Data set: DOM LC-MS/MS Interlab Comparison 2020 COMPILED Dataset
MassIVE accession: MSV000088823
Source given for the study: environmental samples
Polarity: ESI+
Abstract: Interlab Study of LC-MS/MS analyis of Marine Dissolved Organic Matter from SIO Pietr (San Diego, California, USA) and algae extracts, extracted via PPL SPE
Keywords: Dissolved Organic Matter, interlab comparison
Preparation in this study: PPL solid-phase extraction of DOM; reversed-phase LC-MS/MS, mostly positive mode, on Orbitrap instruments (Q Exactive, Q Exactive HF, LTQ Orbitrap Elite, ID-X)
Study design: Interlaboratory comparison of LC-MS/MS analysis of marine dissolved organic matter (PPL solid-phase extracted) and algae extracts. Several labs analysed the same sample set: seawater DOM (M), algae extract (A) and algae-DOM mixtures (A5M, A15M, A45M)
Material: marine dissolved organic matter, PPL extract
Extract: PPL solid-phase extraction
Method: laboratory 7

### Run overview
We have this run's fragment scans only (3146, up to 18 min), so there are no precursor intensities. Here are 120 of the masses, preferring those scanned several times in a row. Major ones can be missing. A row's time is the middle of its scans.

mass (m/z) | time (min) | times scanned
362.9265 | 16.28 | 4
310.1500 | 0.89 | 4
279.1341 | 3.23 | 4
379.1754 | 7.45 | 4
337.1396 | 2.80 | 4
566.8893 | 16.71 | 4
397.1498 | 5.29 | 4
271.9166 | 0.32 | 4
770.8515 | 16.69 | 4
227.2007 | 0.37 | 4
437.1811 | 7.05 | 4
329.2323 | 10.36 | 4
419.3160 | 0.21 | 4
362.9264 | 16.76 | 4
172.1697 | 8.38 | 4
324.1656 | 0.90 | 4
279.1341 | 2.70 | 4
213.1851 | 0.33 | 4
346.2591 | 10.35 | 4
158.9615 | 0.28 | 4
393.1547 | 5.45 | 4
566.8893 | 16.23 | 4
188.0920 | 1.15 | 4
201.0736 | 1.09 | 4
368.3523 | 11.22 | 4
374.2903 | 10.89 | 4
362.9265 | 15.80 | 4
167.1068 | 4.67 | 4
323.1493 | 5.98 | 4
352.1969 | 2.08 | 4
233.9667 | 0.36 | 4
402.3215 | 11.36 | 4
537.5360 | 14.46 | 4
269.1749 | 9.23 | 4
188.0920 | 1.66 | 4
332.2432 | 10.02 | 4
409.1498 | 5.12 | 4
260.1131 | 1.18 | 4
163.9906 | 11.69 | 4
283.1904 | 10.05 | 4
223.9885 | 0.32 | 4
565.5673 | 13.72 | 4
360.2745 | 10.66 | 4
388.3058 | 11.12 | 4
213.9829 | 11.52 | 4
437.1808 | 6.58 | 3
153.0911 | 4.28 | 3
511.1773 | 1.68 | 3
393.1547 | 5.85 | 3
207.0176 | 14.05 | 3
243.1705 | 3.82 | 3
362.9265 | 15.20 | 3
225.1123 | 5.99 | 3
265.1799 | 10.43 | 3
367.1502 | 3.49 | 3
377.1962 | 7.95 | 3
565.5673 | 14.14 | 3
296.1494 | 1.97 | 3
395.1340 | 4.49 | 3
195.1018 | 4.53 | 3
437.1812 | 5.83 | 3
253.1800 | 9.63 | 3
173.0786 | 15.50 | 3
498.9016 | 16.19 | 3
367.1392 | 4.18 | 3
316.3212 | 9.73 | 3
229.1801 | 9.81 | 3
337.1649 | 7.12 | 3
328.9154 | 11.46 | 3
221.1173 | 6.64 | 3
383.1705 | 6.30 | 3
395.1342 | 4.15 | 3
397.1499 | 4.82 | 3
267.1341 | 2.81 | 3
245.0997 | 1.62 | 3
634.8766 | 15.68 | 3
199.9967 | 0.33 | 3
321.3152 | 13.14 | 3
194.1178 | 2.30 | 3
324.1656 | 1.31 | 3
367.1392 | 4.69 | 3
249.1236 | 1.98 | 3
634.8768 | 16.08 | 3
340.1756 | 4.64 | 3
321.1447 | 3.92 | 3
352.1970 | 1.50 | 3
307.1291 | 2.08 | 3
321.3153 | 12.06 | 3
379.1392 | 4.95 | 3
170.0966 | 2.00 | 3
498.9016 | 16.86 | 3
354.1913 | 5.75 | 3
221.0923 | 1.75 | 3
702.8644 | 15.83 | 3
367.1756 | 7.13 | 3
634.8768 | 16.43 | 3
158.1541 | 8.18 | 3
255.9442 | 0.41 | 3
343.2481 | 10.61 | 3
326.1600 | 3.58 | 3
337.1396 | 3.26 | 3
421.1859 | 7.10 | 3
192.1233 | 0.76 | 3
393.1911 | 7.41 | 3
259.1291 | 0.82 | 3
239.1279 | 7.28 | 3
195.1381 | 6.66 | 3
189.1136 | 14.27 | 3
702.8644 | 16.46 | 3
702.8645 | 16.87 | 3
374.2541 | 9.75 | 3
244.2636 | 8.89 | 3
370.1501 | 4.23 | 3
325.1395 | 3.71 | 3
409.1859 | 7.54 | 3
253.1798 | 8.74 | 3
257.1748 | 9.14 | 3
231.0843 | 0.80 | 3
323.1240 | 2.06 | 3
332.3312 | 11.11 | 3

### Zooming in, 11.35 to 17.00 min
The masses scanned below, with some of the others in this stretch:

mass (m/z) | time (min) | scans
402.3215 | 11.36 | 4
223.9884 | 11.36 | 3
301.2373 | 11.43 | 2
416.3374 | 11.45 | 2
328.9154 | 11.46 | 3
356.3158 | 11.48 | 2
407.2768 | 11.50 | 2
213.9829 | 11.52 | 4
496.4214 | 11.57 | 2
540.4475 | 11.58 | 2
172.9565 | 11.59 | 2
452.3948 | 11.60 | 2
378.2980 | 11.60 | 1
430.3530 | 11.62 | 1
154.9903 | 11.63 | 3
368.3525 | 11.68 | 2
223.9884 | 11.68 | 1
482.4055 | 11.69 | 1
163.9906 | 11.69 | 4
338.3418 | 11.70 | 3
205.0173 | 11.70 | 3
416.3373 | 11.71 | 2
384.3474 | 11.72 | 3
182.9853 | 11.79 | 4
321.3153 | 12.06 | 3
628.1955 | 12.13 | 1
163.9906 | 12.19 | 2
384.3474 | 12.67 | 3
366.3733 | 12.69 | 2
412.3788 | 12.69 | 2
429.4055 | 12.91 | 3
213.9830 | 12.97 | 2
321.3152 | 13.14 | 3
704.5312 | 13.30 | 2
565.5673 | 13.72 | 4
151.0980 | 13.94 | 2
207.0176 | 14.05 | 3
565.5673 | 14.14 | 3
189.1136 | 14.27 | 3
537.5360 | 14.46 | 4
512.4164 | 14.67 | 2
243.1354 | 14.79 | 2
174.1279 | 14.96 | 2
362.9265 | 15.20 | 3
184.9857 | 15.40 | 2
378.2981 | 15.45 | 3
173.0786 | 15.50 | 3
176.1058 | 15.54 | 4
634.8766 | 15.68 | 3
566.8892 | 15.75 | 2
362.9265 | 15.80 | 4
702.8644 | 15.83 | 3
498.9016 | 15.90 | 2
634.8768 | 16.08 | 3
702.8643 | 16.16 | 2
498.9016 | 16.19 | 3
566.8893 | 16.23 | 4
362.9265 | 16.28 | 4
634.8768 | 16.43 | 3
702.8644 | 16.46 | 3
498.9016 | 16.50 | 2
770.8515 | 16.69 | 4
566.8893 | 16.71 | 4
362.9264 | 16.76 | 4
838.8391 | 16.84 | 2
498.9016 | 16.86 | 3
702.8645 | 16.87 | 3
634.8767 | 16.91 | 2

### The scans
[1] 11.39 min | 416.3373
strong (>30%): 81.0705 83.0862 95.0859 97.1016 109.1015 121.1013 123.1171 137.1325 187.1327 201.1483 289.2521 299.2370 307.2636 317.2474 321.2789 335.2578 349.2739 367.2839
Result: C23H46NO5+; most likely C23H42O5 as [M+NH4]+. No structure assigned. (p = 0.97).
Fragment ions: 81.0705 = C6H9+; 83.0862 = C6H11+; 95.0859 = C7H11+; 97.1016 = C7H13+; 109.1015 = C8H13+; 121.1013 = C9H13+; 123.1171 = C9H15+; 137.1325 = C10H17+; 187.1327 = C10H19O3+; 201.1483 = C11H21O3+; 307.2636 = C20H35O2+; 349.2739 = C22H37O3+

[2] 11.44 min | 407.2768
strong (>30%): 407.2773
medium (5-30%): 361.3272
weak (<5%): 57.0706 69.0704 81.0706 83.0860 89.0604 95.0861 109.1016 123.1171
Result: Tentative composition C22H40NaO5+. This ion alone may not settle the call.

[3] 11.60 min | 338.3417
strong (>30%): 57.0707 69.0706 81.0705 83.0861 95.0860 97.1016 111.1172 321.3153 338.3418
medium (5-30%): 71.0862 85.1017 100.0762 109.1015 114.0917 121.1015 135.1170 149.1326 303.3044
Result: C22H44NO+; most likely C22H43NO as [M+H]+. No structure assigned. (p = 0.96). Likely class: Fatty Acyls.
Fragment ions: 57.0707 = C4H9+; 69.0706 = C5H9+; 71.0862 = C5H11+; 81.0705 = C6H9+; 83.0861 = C6H11+; 85.1017 = C6H13+; 95.0860 = C7H11+; 97.1016 = C7H13+; 100.0762 = C5H10NO+; 109.1015 = C8H13+; 111.1172 = C8H15+; 114.0917 = C6H12NO+; 121.1015 = C9H13+; 135.1170 = C10H15+; 149.1326 = C11H17+; 338.3418 = C22H44NO+ (precursor)

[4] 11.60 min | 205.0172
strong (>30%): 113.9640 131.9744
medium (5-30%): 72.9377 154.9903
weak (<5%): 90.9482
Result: Likely inorganic or metal-containing ion. (p = 0.80)

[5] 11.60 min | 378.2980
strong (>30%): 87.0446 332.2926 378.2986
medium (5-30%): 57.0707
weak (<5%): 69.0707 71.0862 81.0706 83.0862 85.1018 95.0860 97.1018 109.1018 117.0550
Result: Tentative composition C21H41NNaO3+. A better scan would help confirm this. (p = 0.89).
Fragment ions: 57.0707 = C4H9+; 69.0707 = C5H9+; 81.0706 = C6H9+; 83.0862 = C6H11+; 87.0446 = C4H7O2+; 95.0860 = C7H11+; 332.2926 = C20H39NNaO+; 378.2986 = C21H41NNaO3+ (precursor)

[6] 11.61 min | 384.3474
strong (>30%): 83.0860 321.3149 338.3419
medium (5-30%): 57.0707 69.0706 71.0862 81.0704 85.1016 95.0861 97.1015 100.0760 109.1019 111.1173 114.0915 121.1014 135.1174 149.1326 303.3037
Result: C23H46NO3+; most likely C23H45NO3 as [M+H]+. No structure assigned. (p = 0.98).
Fragment ions: 57.0707 = C4H9+; 69.0706 = C5H9+; 71.0862 = C5H11+; 81.0704 = C6H9+; 83.0860 = C6H11+; 85.1016 = C6H13+; 95.0861 = C7H11+; 97.1015 = C7H13+; 100.0760 = C5H10NO+; 109.1019 = C8H13+; 111.1173 = C8H15+; 114.0915 = C6H12NO+; 121.1014 = C9H13+; 135.1174 = C10H15+; 149.1326 = C11H17+

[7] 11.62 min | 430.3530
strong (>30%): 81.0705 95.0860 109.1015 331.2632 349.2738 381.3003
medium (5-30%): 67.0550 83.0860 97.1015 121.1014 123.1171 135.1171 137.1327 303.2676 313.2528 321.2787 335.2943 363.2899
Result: C24H48NO5+; most likely C24H44O5 as [M+NH4]+. No structure assigned. (p = 0.98).
Fragment ions: 67.0550 = C5H7+; 81.0705 = C6H9+; 83.0860 = C6H11+; 95.0860 = C7H11+; 97.1015 = C7H13+; 109.1015 = C8H13+; 121.1014 = C9H13+; 123.1171 = C9H15+; 135.1171 = C10H15+; 137.1327 = C10H17+; 313.2528 = C22H33O+; 363.2899 = C23H39O3+; 381.3003 = C23H41O4+

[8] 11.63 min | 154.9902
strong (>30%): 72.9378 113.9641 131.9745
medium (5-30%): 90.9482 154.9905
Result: Likely inorganic or metal-containing ion. (p = 0.80)

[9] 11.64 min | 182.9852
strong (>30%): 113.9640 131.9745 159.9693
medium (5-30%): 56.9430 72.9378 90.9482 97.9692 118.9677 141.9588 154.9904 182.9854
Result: Likely inorganic or metal-containing ion. (p = 0.80)

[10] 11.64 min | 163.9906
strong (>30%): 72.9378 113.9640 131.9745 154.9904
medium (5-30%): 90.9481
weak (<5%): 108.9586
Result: Likely inorganic or metal-containing ion. (p = 0.80)

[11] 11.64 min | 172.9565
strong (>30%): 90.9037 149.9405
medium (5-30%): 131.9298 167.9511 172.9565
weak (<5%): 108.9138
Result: Likely inorganic or metal-containing ion. (p = 0.80)

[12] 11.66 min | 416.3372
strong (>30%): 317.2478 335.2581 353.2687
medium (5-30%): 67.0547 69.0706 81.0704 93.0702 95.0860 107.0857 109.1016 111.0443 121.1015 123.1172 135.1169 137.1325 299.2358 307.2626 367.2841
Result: C23H46NO5+; most likely C23H42O5 as [M+NH4]+. No structure assigned.

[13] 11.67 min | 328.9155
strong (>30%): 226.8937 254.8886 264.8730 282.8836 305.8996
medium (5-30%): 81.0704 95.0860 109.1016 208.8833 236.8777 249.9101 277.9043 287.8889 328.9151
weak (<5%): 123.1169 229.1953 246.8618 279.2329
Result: Likely inorganic or metal-containing ion. (p = 0.80)

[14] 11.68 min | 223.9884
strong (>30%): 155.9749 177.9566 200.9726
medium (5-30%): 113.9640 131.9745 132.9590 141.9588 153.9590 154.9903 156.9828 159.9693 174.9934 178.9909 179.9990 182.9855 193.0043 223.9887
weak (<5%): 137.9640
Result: Likely inorganic or metal-containing ion. (p = 0.80)

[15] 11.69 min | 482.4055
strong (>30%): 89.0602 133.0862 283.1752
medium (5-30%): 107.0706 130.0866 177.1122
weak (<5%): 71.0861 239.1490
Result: C25H56NO7+; most likely C25H52O7 as [M+NH4]+. No structure assigned. (p = 0.88). Likely class: Organooxygen compounds.
Possible structures for C25H52O7 [M+NH4]+ (probability): CCCCCCCCCCCCCOCCOCCOCCOCCOCCOCCO (0.27); CCCCCCCCCCCC(C)OCCOCCOCCOCCOCCOCCO (in silico) (0.08); not listed (0.65)
Fragment ions: 107.0706 = C4H11O3+; 239.1490 = C10H23O6+; 283.1752 = C12H27O7+

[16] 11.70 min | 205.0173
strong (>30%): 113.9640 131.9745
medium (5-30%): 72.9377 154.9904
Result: Likely inorganic or metal-containing ion. (p = 0.80)

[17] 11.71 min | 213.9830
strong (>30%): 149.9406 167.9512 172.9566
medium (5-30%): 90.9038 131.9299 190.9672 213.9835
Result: Likely inorganic or metal-containing ion. (p = 0.80)

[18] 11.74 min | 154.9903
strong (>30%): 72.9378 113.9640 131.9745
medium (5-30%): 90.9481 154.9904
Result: Likely inorganic or metal-containing ion. (p = 0.80)

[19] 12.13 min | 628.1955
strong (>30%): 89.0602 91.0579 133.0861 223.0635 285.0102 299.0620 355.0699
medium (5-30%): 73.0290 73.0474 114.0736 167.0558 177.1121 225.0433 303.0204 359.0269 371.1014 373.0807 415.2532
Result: Likely siloxane background ion. A better scan would help confirm this. (p = 0.93)

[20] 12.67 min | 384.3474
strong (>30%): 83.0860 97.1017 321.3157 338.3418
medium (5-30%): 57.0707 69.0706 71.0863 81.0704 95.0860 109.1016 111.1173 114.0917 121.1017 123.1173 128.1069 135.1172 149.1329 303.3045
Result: C23H46NO3+; most likely C23H45NO3 as [M+H]+. No structure assigned. (p = 0.96).
Possible structures for C23H45NO3 [M+H]+ (probability): 23-amino-23-oxotricosanoic acid, NC(=O)CCCCCCCCCCCCCCCCCCCCCC(=O)O (0.14); not listed (0.86)
Fragment ions: 57.0707 = C4H9+; 69.0706 = C5H9+; 71.0863 = C5H11+; 81.0704 = C6H9+; 83.0860 = C6H11+; 95.0860 = C7H11+; 97.1017 = C7H13+; 109.1016 = C8H13+; 111.1173 = C8H15+; 114.0917 = C6H12NO+; 121.1017 = C9H13+; 123.1173 = C9H15+; 128.1069 = C7H14NO+; 135.1172 = C10H15+; 149.1329 = C11H17+; 321.3157 = C22H41O+

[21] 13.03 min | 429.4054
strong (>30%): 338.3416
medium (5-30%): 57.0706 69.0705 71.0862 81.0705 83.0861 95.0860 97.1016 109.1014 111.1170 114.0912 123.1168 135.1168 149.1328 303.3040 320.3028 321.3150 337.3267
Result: The ion is C25H53N2O3+.

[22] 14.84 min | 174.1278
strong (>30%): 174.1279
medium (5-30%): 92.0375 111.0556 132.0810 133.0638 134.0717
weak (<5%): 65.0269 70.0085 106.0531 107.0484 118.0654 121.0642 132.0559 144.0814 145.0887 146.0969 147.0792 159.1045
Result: C12H16N+; most likely C12H15N as [M+H]+. No structure assigned.

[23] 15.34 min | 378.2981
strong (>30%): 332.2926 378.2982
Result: The ion is C21H41NNaO3+. A better scan would help confirm this. (p = 0.92).
Fragment ions: 332.2926 = C20H39NNaO+; 378.2982 = C21H41NNaO3+ (precursor)

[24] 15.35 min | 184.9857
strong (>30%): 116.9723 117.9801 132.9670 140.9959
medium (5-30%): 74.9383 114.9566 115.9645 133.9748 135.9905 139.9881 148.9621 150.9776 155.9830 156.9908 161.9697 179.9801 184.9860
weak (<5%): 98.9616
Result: Likely inorganic or metal-containing ion. (p = 0.80)

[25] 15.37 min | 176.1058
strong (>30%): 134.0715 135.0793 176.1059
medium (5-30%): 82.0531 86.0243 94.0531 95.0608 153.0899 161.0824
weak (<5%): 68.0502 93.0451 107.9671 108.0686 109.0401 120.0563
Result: Low-mass fragments fit 161.0824 C8H9N4+, 134.0715 C7H8N3+. Formula: undetermined. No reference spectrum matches.

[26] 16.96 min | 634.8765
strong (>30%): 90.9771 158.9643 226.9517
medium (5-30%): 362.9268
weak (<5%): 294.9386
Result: Likely salt cluster ion. (p = 0.80)

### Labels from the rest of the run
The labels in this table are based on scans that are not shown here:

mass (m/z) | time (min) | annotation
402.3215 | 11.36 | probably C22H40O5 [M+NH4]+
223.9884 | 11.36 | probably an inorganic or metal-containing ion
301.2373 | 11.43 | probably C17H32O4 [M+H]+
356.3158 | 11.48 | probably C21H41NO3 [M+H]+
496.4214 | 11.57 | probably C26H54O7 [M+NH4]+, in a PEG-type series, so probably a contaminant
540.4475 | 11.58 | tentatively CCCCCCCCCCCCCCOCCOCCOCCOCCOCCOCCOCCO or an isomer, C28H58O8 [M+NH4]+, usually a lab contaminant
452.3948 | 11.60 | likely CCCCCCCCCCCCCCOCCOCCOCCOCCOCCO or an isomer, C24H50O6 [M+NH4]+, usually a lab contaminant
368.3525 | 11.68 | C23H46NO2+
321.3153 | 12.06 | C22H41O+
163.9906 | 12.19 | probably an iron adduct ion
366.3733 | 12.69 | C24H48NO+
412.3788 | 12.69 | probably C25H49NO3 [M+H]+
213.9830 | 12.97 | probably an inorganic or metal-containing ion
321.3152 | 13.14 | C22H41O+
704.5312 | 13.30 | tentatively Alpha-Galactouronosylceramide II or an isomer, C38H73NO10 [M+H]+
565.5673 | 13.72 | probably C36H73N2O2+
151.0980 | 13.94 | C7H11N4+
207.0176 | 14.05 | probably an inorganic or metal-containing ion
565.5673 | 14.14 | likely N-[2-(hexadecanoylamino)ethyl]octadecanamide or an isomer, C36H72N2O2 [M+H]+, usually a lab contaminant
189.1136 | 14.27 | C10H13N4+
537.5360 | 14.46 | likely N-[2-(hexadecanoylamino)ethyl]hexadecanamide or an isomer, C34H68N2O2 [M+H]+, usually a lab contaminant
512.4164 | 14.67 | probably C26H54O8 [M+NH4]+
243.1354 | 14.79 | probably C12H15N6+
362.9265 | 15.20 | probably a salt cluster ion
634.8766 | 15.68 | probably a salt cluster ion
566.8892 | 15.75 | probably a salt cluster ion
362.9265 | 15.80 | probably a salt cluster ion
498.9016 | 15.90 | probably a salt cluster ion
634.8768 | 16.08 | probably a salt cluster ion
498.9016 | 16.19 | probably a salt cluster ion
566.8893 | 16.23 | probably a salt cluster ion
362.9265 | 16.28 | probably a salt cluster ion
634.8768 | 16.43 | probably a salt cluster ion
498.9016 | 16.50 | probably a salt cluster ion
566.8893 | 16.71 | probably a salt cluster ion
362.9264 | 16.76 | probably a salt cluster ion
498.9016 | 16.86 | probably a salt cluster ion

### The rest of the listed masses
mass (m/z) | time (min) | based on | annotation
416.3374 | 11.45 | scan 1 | probably C23H42O5 [M+NH4]+
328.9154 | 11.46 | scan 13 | probably an inorganic or metal-containing ion
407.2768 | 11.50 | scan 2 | tentatively C22H40NaO5+
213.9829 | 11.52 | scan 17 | probably an inorganic or metal-containing ion
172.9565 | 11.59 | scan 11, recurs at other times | probably an inorganic or metal-containing ion (perhaps background, or a peak's tail)
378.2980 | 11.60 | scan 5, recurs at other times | tentatively C21H41NNaO3+ (perhaps background, or a peak's tail)
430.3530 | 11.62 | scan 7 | probably C24H44O5 [M+NH4]+
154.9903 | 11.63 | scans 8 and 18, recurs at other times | probably an inorganic or metal-containing ion (perhaps background, or a peak's tail)
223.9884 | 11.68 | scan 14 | probably an inorganic or metal-containing ion
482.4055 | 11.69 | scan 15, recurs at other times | probably C25H52O7 [M+NH4]+ (perhaps background, or a peak's tail)
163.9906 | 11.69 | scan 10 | probably an inorganic or metal-containing ion
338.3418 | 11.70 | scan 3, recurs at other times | probably C22H43NO [M+H]+ (perhaps background, or a peak's tail)
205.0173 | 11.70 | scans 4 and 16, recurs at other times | probably an inorganic or metal-containing ion (perhaps background, or a peak's tail)
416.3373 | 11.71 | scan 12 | probably C23H42O5 [M+NH4]+
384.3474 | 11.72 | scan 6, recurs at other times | probably C23H45NO3 [M+H]+ (perhaps background, or a peak's tail)
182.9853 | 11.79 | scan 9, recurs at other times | probably an inorganic or metal-containing ion (perhaps background, or a peak's tail)
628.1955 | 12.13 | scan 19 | probably a siloxane background ion
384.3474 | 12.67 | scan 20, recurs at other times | probably C23H45NO3 [M+H]+ (perhaps background, or a peak's tail)
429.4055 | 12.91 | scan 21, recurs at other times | probably C25H53N2O3+ (perhaps background, or a peak's tail)
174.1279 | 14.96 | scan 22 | probably C12H15N [M+H]+
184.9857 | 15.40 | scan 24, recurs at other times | probably an inorganic or metal-containing ion (perhaps background, or a peak's tail)
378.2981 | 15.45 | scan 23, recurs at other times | probably C21H41NNaO3+ (perhaps background, or a peak's tail)
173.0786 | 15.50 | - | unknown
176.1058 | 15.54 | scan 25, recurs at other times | unknown (perhaps background, or a peak's tail)
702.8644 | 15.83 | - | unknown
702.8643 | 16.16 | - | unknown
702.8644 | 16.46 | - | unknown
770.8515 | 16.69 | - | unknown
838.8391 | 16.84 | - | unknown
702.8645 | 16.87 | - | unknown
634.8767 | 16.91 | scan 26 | probably a salt cluster ion